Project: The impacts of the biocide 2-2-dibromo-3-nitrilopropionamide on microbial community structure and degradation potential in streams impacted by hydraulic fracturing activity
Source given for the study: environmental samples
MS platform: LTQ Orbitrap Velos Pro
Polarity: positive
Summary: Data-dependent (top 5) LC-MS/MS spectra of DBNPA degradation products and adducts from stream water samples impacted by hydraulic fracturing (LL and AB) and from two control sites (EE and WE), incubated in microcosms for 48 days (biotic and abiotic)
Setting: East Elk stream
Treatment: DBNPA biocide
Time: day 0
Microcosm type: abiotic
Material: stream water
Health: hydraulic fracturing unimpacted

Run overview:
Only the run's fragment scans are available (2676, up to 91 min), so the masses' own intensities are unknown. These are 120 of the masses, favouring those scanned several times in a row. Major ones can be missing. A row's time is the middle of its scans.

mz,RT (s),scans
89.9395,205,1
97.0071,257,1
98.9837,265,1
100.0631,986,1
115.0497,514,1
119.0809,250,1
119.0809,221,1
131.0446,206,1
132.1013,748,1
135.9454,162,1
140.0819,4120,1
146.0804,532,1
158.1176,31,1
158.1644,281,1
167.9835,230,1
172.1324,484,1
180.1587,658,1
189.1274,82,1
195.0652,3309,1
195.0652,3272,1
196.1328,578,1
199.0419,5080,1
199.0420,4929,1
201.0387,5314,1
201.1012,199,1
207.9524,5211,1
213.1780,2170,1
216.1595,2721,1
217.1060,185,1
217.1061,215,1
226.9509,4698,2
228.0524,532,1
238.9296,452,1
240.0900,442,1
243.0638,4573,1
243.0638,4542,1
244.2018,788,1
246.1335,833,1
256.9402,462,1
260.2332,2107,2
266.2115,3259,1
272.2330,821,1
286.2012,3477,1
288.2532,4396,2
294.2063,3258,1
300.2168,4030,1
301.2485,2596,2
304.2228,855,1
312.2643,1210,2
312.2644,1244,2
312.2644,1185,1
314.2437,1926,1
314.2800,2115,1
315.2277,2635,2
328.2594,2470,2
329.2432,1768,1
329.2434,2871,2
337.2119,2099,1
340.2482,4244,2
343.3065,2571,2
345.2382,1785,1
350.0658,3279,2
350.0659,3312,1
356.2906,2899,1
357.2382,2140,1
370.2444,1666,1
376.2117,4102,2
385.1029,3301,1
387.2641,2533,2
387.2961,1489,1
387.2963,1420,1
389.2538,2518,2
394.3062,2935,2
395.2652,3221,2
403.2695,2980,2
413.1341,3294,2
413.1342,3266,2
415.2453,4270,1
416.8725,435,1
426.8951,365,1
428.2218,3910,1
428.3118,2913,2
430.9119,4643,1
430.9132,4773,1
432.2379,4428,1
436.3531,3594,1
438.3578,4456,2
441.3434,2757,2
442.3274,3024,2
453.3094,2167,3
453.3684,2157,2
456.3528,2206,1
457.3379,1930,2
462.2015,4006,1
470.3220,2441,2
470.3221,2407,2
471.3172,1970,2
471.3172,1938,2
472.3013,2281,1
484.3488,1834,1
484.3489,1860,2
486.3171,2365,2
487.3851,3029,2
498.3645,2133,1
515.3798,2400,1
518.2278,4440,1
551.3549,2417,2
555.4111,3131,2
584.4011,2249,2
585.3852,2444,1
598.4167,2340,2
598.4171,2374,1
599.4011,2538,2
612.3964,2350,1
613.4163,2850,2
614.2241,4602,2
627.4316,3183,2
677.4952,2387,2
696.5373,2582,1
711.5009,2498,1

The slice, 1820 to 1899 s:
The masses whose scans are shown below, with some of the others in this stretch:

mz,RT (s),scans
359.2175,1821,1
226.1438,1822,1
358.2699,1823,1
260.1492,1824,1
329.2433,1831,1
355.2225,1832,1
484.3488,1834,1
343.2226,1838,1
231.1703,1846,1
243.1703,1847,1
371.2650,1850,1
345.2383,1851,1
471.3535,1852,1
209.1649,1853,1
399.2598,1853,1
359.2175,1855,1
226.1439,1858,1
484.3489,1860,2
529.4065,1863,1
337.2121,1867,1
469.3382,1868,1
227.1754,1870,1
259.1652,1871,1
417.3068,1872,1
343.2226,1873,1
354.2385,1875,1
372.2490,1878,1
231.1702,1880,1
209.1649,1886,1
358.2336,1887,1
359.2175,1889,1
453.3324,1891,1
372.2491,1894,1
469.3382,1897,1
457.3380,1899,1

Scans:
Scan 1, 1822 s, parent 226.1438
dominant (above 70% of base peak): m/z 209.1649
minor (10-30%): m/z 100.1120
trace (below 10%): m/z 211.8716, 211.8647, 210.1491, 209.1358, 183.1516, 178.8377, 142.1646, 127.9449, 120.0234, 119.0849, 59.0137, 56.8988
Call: Tentative composition C12H20NO3+. This ion alone may not settle the call. Much of the strong signal is not assigned to this ion.

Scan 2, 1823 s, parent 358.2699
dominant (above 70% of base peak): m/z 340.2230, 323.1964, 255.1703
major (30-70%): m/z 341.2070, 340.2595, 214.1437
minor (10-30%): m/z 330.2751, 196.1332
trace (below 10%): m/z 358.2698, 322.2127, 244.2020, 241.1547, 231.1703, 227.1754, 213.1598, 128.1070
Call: Mass differences fit H2O to 340.2595, CO to 330.2751. Assigned product ions: 340.2595 C18H34N3O3+, 330.2751 C17H36N3O3+, 255.1703 C13H23N2O3+, 214.1437 C11H20NO3+. Tentative composition C18H36N3O4+. Much of the strong signal is not assigned to this ion.

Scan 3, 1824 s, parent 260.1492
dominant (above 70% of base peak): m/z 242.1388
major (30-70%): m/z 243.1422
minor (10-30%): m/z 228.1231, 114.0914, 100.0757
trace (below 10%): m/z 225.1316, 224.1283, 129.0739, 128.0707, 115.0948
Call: Mass differences fit H2O to 242.1388, CH4O to 228.1231, C6H10O4 to 114.0914. Fragment formulas: 242.1388 C12H20NO4+, 114.0914 C6H12NO+. Likely formula C12H21NO5 ([M+H]+, ion C12H22NO5+). (p = 0.86)

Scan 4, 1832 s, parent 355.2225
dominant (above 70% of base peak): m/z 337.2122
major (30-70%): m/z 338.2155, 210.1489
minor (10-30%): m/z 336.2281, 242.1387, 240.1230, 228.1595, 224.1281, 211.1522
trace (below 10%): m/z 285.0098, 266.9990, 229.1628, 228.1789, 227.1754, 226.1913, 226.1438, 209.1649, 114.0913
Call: Mass differences fit H2O to 337.2122. Assigned product ions: 337.2122 C18H29N2O4+, 224.1281 C12H18NO3+, 210.1489 C12H20NO2+. Tentative composition C18H31N2O5+. (p = 0.81)

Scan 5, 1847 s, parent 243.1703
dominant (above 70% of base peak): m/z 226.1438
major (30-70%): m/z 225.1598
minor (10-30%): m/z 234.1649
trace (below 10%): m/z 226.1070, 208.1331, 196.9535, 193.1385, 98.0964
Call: Peaks explained: 226.1438 C12H20NO3+, 225.1598 C12H21N2O2+, 98.0964 C6H12N+. Likely formula C12H22N2O3 ([M+H]+, ion C12H23N2O3+). (p = 0.86).
Ranked candidates for C12H22N2O3 [M+H]+:
  NCCCCCCNC(=O)CC=CCC(=O)O (in silico) 14%
  not listed 86%

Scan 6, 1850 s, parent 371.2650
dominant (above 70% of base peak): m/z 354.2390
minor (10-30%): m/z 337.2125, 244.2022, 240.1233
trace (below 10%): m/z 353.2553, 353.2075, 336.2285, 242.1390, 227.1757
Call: Likely formula C18H34N4O4 ([M+H]+, ion C18H35N4O4+). (p = 0.97).
Ranked candidates for C18H34N4O4 [M+H]+:
  N'-[6-[(6-amino-6-oxohexanoyl)amino]hexyl]hexanediamide, NC(=O)CCCCC(=O)NCCCCCCNC(=O)CCCCC(N)=O 22%
  not listed 78%

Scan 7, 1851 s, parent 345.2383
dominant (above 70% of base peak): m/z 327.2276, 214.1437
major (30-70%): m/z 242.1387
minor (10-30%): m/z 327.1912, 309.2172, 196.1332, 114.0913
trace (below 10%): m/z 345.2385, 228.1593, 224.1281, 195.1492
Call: Peaks explained: 327.2276 C17H31N2O4+, 242.1387 C12H20NO4+, 214.1437 C11H20NO3+. Likely formula C17H32N2O5 ([M+H]+, ion C17H33N2O5+). (p = 0.92)

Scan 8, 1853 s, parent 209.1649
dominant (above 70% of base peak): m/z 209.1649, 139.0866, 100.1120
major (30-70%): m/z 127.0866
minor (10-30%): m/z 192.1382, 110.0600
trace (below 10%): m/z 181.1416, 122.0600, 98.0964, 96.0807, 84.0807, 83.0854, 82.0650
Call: Fragments: 192.1382 C12H18NO+, 139.0866 C7H11N2O+, 127.0866 C6H11N2O+, 100.1120 C6H14N+. The ion is C12H21N2O+. May be an in-source fragment. (p = 1.00)

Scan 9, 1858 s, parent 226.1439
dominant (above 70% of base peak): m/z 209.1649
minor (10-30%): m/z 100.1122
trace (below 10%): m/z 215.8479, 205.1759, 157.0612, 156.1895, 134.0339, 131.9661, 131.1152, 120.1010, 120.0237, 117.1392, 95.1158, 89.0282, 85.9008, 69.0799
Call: Tentative composition C12H20NO3+. This ion alone may not settle the call. Much of the strong signal is not assigned to this ion.

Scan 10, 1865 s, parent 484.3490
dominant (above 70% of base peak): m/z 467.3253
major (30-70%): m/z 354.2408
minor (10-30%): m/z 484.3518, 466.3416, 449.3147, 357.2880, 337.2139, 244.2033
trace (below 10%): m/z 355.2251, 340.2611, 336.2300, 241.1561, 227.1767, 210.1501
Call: Fragment formulas: 467.3253 C24H43N4O5+, 337.2139 C18H29N2O4+. Likely formula C24H45N5O5 ([M+H]+, ion C24H46N5O5+). (p = 0.99)

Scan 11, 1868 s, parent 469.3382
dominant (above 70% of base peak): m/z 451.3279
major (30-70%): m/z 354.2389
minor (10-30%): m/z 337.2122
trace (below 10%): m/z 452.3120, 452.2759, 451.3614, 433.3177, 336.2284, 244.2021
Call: Likely formula C24H44N4O5 ([M+H]+, ion C24H45N4O5+). (p = 0.98)

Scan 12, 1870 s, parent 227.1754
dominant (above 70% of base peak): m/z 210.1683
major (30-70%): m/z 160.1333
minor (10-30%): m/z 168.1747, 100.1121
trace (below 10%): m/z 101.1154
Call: Tentative composition C12H23N2O2+. This spectrum alone may not be enough to confirm it. Much of the strong signal is not assigned to this ion.

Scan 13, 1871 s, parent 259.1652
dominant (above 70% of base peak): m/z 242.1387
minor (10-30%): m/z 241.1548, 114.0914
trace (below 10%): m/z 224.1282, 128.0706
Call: Fragments: 242.1387 C12H20NO4+, 241.1548 C12H21N2O3+, 224.1282 C12H18NO3+, 128.0706 C6H10NO2+, 114.0914 C6H12NO+. Likely formula C12H22N2O4 ([M+H]+, ion C12H23N2O4+). (p = 0.93).
Ranked candidates for C12H22N2O4 [M+H]+:
  NC(=O)CCCCC(=O)NCCCCCC(=O)O (in silico) 12%
  not listed 88%

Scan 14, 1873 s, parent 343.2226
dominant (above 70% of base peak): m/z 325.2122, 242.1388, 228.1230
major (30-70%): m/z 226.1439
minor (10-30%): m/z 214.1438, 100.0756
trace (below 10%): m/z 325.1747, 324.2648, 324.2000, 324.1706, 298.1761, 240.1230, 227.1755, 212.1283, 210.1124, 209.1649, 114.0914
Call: Assigned product ions: 325.2122 C17H29N2O4+, 242.1388 C12H20NO4+, 228.1230 C11H18NO4+, 226.1439 C12H20NO3+, 214.1438 C11H20NO3+, 100.0756 C5H10NO+. Likely formula C17H30N2O5 ([M+H]+, ion C17H31N2O5+). (p = 0.96)

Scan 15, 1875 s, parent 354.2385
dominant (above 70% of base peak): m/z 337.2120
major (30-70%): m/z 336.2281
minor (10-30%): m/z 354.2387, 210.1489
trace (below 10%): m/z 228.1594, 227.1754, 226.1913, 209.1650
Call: Fragments: 337.2120 C18H29N2O4+, 336.2281 C18H30N3O3+. The ion is C18H32N3O4+. (p = 1.00)

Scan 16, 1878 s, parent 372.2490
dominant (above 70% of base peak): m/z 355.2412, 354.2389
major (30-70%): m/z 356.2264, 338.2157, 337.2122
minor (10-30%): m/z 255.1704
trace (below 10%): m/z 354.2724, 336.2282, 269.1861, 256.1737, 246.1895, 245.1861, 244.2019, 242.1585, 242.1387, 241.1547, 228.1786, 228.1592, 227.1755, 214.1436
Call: Mass differences fit H2O to 354.2389, H2O + NH3 to 337.2122. Peaks explained: 354.2389 C18H32N3O4+, 337.2122 C18H29N2O4+. Likely formula C18H33N3O5 ([M+H]+, ion C18H34N3O5+). Much of the strong signal is not assigned to this ion.

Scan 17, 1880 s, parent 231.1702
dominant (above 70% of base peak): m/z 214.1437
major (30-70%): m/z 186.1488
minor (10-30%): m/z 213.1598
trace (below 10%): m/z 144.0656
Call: Fragments: 214.1437 C11H20NO3+, 213.1598 C11H21N2O2+, 186.1488 C10H20NO2+. Likely formula C11H22N2O3 ([M+H]+, ion C11H23N2O3+). (p = 0.89).
Ranked candidates for C11H19NO3 [M+NH4]+:
  4-methyl-3,6-di(propan-2-yl)morpholine-2,5-dione, CC(C)C1OC(=O)C(C(C)C)N(C)C1=O 10%
  not listed 90%

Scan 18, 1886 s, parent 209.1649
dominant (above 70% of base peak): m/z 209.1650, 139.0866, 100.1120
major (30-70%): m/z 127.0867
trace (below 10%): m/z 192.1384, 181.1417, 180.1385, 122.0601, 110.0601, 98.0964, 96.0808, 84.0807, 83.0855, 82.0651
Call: Assigned product ions: 139.0866 C7H11N2O+, 127.0867 C6H11N2O+, 100.1120 C6H14N+. The ion is C12H21N2O+. (p = 1.00)

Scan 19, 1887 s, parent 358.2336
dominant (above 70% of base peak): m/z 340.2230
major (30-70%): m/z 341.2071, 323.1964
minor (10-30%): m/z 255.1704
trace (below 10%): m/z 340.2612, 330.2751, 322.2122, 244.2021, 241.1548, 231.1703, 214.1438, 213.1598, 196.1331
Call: Fragment formulas: 341.2071 C17H29N2O5+, 340.2230 C17H30N3O4+, 323.1964 C17H27N2O4+, 255.1704 C13H23N2O3+, 244.2021 C12H26N3O2+, 214.1438 C11H20NO3+. Likely formula C17H31N3O5 ([M+H]+, ion C17H32N3O5+). (p = 0.86)

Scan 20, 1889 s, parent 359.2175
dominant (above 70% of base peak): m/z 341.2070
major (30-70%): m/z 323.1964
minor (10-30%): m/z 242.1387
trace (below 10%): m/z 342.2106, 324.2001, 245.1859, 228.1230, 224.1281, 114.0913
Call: Fragment formulas: 341.2070 C17H29N2O5+, 323.1964 C17H27N2O4+, 242.1387 C12H20NO4+, 228.1230 C11H18NO4+, 114.0913 C6H12NO+. Level 4: C17H30N2O6 | [M+H]+.

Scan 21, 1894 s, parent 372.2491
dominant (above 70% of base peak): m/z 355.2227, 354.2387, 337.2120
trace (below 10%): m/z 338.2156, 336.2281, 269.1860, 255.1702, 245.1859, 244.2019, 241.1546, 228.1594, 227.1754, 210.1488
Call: Assigned product ions: 355.2227 C18H31N2O5+, 354.2387 C18H32N3O4+, 337.2120 C18H29N2O4+. Likely formula C18H33N3O5 ([M+H]+, ion C18H34N3O5+). (p = 0.78)

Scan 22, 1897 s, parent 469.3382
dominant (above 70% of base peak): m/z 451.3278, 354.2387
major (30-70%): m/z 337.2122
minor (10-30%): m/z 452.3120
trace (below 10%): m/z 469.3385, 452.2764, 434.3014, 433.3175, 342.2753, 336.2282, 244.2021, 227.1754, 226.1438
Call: Fragment formulas: 451.3278 C24H43N4O4+, 354.2387 C18H32N3O4+, 337.2122 C18H29N2O4+. Likely formula C24H44N4O5 ([M+H]+, ion C24H45N4O5+). (p = 0.98)

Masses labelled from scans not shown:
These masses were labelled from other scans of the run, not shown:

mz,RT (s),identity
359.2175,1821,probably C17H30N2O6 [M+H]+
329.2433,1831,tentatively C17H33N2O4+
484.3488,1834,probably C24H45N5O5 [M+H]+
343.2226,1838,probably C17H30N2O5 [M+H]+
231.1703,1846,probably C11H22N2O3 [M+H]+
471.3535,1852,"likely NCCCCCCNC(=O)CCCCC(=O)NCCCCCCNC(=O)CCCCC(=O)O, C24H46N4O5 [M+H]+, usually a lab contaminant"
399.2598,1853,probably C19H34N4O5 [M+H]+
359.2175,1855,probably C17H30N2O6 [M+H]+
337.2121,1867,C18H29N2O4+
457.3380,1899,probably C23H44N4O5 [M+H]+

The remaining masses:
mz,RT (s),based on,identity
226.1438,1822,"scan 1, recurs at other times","tentatively C12H20NO3+ (the spectrum may be mixed) (perhaps background, or a peak's tail)"
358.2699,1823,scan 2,tentatively C18H36N3O4+ (the spectrum may be mixed)
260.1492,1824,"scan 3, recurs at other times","probably C12H21NO5 [M+H]+ (perhaps background, or a peak's tail)"
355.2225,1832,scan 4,tentatively C18H31N2O5+
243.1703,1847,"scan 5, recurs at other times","probably C12H22N2O3 [M+H]+ (perhaps background, or a peak's tail)"
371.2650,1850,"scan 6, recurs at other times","probably C18H34N4O4 [M+H]+ (perhaps background, or a peak's tail)"
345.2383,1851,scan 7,probably C17H32N2O5 [M+H]+
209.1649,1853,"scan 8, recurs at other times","C12H21N2O+ (perhaps background, or a peak's tail)"
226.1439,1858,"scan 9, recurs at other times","tentatively C12H20NO3+ (the spectrum may be mixed) (perhaps background, or a peak's tail)"
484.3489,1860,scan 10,probably C24H45N5O5 [M+H]+
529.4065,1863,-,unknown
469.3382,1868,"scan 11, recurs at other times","probably C24H44N4O5 [M+H]+ (perhaps background, or a peak's tail)"
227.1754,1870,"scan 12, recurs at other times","tentatively C12H23N2O2+ (the spectrum may be mixed) (perhaps background, or a peak's tail)"
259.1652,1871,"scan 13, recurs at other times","probably C12H22N2O4 [M+H]+ (perhaps background, or a peak's tail)"
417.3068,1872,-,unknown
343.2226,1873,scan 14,probably C17H30N2O5 [M+H]+
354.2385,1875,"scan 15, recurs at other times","C18H32N3O4+ (perhaps background, or a peak's tail)"
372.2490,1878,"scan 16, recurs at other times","probably C18H33N3O5 [M+H]+ (the spectrum may be mixed) (perhaps background, or a peak's tail)"
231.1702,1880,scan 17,probably C11H22N2O3 [M+H]+
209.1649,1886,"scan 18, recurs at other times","C12H21N2O+ (perhaps background, or a peak's tail)"
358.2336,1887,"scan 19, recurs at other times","probably C17H31N3O5 [M+H]+ (perhaps background, or a peak's tail)"
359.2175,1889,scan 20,probably C17H30N2O6 [M+H]+
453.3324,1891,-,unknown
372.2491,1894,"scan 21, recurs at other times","probably C18H33N3O5 [M+H]+ (perhaps background, or a peak's tail)"
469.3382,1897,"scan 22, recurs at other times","probably C24H44N4O5 [M+H]+ (perhaps background, or a peak's tail)"